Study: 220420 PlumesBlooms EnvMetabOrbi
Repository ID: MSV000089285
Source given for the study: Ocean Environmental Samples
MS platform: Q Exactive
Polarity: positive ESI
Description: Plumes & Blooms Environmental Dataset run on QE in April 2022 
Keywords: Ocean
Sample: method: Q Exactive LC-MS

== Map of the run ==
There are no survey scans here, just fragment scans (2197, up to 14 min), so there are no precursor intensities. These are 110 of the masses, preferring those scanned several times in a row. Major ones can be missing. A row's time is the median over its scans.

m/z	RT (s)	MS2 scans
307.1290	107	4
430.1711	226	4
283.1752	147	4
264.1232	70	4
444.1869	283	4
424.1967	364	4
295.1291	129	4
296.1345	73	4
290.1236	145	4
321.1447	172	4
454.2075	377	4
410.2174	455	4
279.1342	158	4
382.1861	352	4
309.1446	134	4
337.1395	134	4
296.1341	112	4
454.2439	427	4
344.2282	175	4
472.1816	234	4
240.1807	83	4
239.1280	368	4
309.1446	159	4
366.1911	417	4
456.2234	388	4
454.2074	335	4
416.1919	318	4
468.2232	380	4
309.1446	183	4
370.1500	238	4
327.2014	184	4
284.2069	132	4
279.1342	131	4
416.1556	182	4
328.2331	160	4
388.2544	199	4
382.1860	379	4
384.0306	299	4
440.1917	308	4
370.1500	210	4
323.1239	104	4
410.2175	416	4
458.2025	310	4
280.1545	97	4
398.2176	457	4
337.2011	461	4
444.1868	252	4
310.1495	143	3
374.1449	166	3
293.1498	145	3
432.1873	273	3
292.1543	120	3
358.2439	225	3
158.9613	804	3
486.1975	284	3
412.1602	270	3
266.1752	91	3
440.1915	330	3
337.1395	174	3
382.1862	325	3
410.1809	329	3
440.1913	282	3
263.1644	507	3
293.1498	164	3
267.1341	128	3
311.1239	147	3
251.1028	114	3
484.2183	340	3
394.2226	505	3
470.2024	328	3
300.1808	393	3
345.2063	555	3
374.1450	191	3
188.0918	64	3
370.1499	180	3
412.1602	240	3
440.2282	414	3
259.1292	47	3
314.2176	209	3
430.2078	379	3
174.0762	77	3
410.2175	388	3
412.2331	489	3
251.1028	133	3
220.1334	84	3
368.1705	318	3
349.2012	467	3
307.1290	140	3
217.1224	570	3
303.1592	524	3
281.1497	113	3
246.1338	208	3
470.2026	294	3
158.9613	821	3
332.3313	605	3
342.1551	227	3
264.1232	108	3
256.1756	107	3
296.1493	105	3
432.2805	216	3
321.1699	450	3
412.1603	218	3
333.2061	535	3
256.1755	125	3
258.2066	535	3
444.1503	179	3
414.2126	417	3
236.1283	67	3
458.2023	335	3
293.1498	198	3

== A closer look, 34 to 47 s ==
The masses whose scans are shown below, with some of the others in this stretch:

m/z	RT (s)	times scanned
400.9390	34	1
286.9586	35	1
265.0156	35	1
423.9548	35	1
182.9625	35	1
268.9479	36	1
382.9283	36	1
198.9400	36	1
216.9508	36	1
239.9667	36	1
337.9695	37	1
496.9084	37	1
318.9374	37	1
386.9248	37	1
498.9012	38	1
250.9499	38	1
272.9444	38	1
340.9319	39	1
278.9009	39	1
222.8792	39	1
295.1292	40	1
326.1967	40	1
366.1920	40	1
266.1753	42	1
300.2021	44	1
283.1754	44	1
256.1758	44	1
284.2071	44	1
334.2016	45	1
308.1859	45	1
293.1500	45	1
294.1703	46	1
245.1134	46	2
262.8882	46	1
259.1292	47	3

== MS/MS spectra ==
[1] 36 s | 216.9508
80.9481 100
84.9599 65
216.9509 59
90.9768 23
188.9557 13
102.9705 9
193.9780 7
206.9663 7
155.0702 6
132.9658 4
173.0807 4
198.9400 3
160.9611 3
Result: Likely inorganic or metal-containing ion. (p = 0.80)

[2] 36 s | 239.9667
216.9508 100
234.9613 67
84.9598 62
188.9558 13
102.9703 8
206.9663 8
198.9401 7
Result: Likely inorganic or metal-containing ion. (p = 0.80)

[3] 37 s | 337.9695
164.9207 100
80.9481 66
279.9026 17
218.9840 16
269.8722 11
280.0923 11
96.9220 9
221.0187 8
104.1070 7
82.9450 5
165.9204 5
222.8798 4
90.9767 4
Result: Likely inorganic or metal-containing ion. (p = 0.80)

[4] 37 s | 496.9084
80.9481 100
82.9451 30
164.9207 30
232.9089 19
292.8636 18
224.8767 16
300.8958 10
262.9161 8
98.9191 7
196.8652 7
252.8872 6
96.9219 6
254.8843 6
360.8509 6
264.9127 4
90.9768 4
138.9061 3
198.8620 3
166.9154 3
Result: Likely inorganic or metal-containing ion. (p = 0.80)

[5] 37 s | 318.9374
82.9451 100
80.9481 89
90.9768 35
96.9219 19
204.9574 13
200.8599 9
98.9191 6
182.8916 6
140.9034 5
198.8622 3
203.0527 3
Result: Likely inorganic or metal-containing ion. (p = 0.80)

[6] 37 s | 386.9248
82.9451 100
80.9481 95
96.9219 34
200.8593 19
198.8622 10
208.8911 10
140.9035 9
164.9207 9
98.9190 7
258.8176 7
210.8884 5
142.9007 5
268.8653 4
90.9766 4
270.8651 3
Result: Likely inorganic or metal-containing ion. (p = 0.80)

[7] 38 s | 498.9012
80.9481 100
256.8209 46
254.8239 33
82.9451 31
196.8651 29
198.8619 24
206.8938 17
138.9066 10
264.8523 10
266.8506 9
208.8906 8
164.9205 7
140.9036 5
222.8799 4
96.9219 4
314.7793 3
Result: Likely salt cluster ion. (p = 0.80)

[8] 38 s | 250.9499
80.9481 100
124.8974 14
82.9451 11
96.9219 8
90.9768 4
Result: Likely inorganic or metal-containing ion. (p = 0.80)

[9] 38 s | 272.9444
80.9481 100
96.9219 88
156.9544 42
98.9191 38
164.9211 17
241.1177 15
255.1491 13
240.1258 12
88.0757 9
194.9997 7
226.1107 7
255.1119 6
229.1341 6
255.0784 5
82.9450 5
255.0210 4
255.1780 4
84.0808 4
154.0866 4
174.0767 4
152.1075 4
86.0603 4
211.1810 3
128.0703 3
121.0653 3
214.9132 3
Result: Likely inorganic or metal-containing ion. This scan alone may not settle the call. (p = 0.78)

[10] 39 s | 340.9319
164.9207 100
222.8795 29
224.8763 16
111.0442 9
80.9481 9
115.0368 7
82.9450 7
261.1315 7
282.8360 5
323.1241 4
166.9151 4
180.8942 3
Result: Likely inorganic or metal-containing ion. (p = 0.80)

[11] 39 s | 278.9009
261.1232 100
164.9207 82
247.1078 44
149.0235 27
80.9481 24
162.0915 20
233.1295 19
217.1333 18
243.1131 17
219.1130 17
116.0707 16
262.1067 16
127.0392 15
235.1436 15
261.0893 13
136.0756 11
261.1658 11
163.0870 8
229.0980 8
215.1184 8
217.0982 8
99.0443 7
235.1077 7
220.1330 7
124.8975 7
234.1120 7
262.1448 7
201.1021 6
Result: Unknown.

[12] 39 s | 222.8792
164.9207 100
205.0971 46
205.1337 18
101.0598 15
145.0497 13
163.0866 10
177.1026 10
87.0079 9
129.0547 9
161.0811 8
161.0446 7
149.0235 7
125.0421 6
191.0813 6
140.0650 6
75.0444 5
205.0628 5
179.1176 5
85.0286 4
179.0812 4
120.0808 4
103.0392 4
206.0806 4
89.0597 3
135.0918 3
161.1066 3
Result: Unknown.

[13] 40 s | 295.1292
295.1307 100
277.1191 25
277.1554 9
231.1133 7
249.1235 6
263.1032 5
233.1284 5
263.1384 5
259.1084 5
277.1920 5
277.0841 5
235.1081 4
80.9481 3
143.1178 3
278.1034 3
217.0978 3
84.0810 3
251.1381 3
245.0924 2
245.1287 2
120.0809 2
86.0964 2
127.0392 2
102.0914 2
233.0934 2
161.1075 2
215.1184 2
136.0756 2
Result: C14H19N2O5+; most likely C14H18N2O5 as [M+H]+. No structure assigned. (p = 0.84).
Candidates for C14H18N2O5 [M+H]+, with the chance of each: Aspartame, COC(=O)C(Cc1ccccc1)NC(=O)C(N)CC(=O)O 45%; NC(=O)CCC(NC(Cc1ccccc1)C(=O)O)C(=O)O 27%; Glutamylphenylalanine, NC(CCC(=O)NC(Cc1ccccc1)C(=O)O)C(=O)O 7%; none of these 21%
Peak assignments: 295.1307 precursor; 278.1034 C14H16NO5+; 277.1191 C14H17N2O4+; 263.1032 C13H15N2O4+; 259.1084 C14H15N2O3+; 249.1235 C13H17N2O3+; 245.0924 C13H13N2O3+; 235.1081 C12H15N2O3+; 233.1284 C13H17N2O2+; 231.1133 C13H15N2O2+; 217.0978 C12H13N2O2+; 215.1184 C13H15N2O+; 161.1075 C10H13N2+; 143.1178 C7H15N2O+; 136.0756 C8H10NO+; 127.0392 C6H7O3+; 120.0809 C8H10N+; 102.0914 C5H12NO+; 86.0964 C5H12N+; 84.0810 C5H10N+

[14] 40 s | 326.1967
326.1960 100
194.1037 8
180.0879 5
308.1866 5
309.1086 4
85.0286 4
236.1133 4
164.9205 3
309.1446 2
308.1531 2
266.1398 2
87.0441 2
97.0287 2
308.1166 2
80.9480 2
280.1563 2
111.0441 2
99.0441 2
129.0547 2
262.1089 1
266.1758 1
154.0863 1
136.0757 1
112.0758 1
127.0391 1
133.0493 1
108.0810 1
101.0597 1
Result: Tentative composition C17H28NO5+. This ion alone may not settle the call.

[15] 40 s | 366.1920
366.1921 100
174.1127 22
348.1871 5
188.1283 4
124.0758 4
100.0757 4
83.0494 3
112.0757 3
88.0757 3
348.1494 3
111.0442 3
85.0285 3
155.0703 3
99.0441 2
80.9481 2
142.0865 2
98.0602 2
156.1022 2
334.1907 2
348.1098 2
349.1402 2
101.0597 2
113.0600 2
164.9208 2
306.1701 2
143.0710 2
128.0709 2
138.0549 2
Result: Tentative composition C19H28NO6+. (p = 0.56).
Peak assignments: 366.1921 precursor; 306.1701 C17H24NO4+; 188.1283 C9H18NO3+; 174.1127 C8H16NO3+; 156.1022 C8H14NO2+; 155.0703 C8H11O3+; 143.0710 C7H11O3+; 142.0865 C7H12NO2+; 138.0549 C7H8NO2+; 128.0709 C6H10NO2+; 124.0758 C7H10NO+; 113.0600 C6H9O2+; 112.0757 C6H10NO+; 111.0442 C6H7O2+; 101.0597 C5H9O2+; 100.0757 C5H10NO+; 99.0441 C5H7O2+; 98.0602 C5H8NO+; 88.0757 C4H10NO+; 85.0285 C4H5O2+; 83.0494 C5H7O+

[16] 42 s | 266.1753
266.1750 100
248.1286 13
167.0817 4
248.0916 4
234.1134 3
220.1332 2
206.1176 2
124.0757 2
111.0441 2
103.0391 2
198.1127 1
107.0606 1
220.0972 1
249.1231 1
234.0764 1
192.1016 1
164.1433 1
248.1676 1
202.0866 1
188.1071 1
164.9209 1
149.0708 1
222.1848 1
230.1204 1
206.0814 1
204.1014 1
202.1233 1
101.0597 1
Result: Ion formula C15H24NO3+; adduct and structure open. This scan alone may not settle the call.

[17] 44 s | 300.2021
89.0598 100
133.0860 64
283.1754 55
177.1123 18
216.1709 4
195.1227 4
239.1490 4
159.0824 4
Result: Best structure, with high confidence: Hexaethylene glycol, OCCOCCOCCOCCOCCOCCO (C12H26O7, [M+NH4]+). (p = 0.95). Likely class: Organooxygen compounds.
Candidates for C12H26O7 [M+NH4]+, with the chance of each: Hexaethylene glycol, OCCOCCOCCOCCOCCOCCO 95%; none of these 5%
Peak assignments: 283.1754 C12H27O7+; 133.0860 C6H13O3+ (*CCOCCOCCO); 89.0598 C4H9O2+ (*CCOCCO)

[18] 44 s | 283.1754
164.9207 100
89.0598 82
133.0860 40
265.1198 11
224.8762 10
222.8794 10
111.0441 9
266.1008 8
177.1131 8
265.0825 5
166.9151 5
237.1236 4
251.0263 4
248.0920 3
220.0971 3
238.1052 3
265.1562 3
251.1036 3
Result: Low-mass fragments fit 133.0860 C6H13O3+, 89.0598 C4H9O2+. Possible markers: 133.0860 (polyethylene glycol unit), 89.0598 (polyethylene glycol unit).

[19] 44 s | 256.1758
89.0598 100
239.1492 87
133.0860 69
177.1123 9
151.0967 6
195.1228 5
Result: Best structure, with high confidence: pentaethylene glycol, OCCOCCOCCOCCOCCO (C10H22O6, [M+NH4]+). (p = 0.91).
Candidates for C10H22O6 [M+NH4]+, with the chance of each: pentaethylene glycol, OCCOCCOCCOCCOCCO 91%; none of these 9%
Peak assignments: 239.1492 C10H23O6+; 195.1228 C8H19O5+ (*OCCOCCOCCOCCO); 177.1123 C8H17O4+ (*CCOCCOCCOCCO); 151.0967 C6H15O4+ (*OCCOCCOCCO); 133.0860 C6H13O3+ (*CCOCCOCCO); 89.0598 C4H9O2+ (*CCOCCO)

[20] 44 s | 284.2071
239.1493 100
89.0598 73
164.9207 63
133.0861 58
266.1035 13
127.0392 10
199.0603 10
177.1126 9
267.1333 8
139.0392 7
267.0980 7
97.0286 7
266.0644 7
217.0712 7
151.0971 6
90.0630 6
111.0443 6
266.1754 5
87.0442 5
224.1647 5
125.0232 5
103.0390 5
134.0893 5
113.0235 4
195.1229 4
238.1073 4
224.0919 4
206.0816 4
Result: C12H30NO6+; most likely C12H26O6 as [M+NH4]+. No structure assigned. (p = 0.83).
Candidates for C12H26O6 [M+NH4]+, with the chance of each: 3,6,9,12,15-Pentaoxaheptadecan-1-ol, CCOCCOCCOCCOCCOCCO 16%; none of these 84%
Peak assignments: 239.1493 C10H23O6+; 195.1229 C8H19O5+; 151.0971 C6H15O4+; 133.0861 C6H13O3+; 127.0392 C6H7O3+; 113.0235 C5H5O3+; 111.0443 C6H7O2+; 103.0390 C4H7O3+; 97.0286 C5H5O2+; 89.0598 C4H9O2+; 87.0442 C4H7O2+

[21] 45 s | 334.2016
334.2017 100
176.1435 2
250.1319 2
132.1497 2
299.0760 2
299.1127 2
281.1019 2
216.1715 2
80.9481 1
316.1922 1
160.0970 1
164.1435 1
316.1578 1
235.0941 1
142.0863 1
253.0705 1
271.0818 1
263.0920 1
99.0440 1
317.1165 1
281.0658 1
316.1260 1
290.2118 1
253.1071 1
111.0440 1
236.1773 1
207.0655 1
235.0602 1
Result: Tentative composition C19H28NO4+. This scan alone may not settle the call.

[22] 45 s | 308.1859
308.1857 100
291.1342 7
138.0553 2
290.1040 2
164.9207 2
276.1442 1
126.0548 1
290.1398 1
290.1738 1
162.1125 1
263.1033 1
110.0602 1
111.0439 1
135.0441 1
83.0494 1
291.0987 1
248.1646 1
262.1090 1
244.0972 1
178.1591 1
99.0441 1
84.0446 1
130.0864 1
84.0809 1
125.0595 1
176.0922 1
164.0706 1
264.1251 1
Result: Tentative composition C17H26NO4+. This scan alone may not settle the call. (p = 0.75).
Peak assignments: 308.1857 precursor; 248.1646 C15H22NO2+; 178.1591 C12H20N+; 176.0922 C7H14NO4+; 164.0706 C9H10NO2+; 162.1125 C7H16NO3+; 138.0553 C7H8NO2+; 135.0441 C8H7O2+; 130.0864 C6H12NO2+; 126.0548 C6H8NO2+; 125.0595 C7H9O2+; 111.0439 C6H7O2+; 110.0602 C6H8NO+; 99.0441 C5H7O2+; 84.0809 C5H10N+; 84.0446 C4H6NO+; 83.0494 C5H7O+

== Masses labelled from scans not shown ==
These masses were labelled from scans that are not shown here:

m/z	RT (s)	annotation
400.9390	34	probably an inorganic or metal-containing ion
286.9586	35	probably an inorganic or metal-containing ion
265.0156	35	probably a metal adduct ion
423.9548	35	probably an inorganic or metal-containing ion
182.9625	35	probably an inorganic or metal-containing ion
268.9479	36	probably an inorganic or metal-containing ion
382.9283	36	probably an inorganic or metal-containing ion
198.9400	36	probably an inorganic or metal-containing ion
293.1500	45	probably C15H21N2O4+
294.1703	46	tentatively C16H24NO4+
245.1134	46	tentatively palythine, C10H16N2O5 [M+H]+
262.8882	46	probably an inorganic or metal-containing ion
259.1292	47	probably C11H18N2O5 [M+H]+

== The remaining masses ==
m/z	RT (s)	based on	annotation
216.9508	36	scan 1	probably an inorganic or metal-containing ion
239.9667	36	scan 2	probably an inorganic or metal-containing ion
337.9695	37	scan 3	probably an inorganic or metal-containing ion
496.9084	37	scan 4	probably an inorganic or metal-containing ion
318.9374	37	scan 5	probably an inorganic or metal-containing ion
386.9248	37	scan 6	probably an inorganic or metal-containing ion
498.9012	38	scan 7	probably a salt cluster ion
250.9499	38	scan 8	probably an inorganic or metal-containing ion
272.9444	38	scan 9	probably an inorganic or metal-containing ion
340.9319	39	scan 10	probably an inorganic or metal-containing ion
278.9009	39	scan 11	unassigned
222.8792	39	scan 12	unassigned
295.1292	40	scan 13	probably C14H18N2O5 [M+H]+
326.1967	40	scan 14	tentatively C17H28NO5+
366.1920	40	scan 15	tentatively C19H28NO6+
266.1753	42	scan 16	probably C15H24NO3+
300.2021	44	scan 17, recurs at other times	Hexaethylene glycol, C12H26O7 [M+NH4]+, usually a lab contaminant (perhaps background, or a peak's tail)
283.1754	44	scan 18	unassigned
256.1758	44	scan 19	pentaethylene glycol, C10H22O6 [M+NH4]+, usually a lab contaminant
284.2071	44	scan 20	probably C12H26O6 [M+NH4]+
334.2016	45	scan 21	tentatively C19H28NO4+
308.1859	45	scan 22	tentatively C17H26NO4+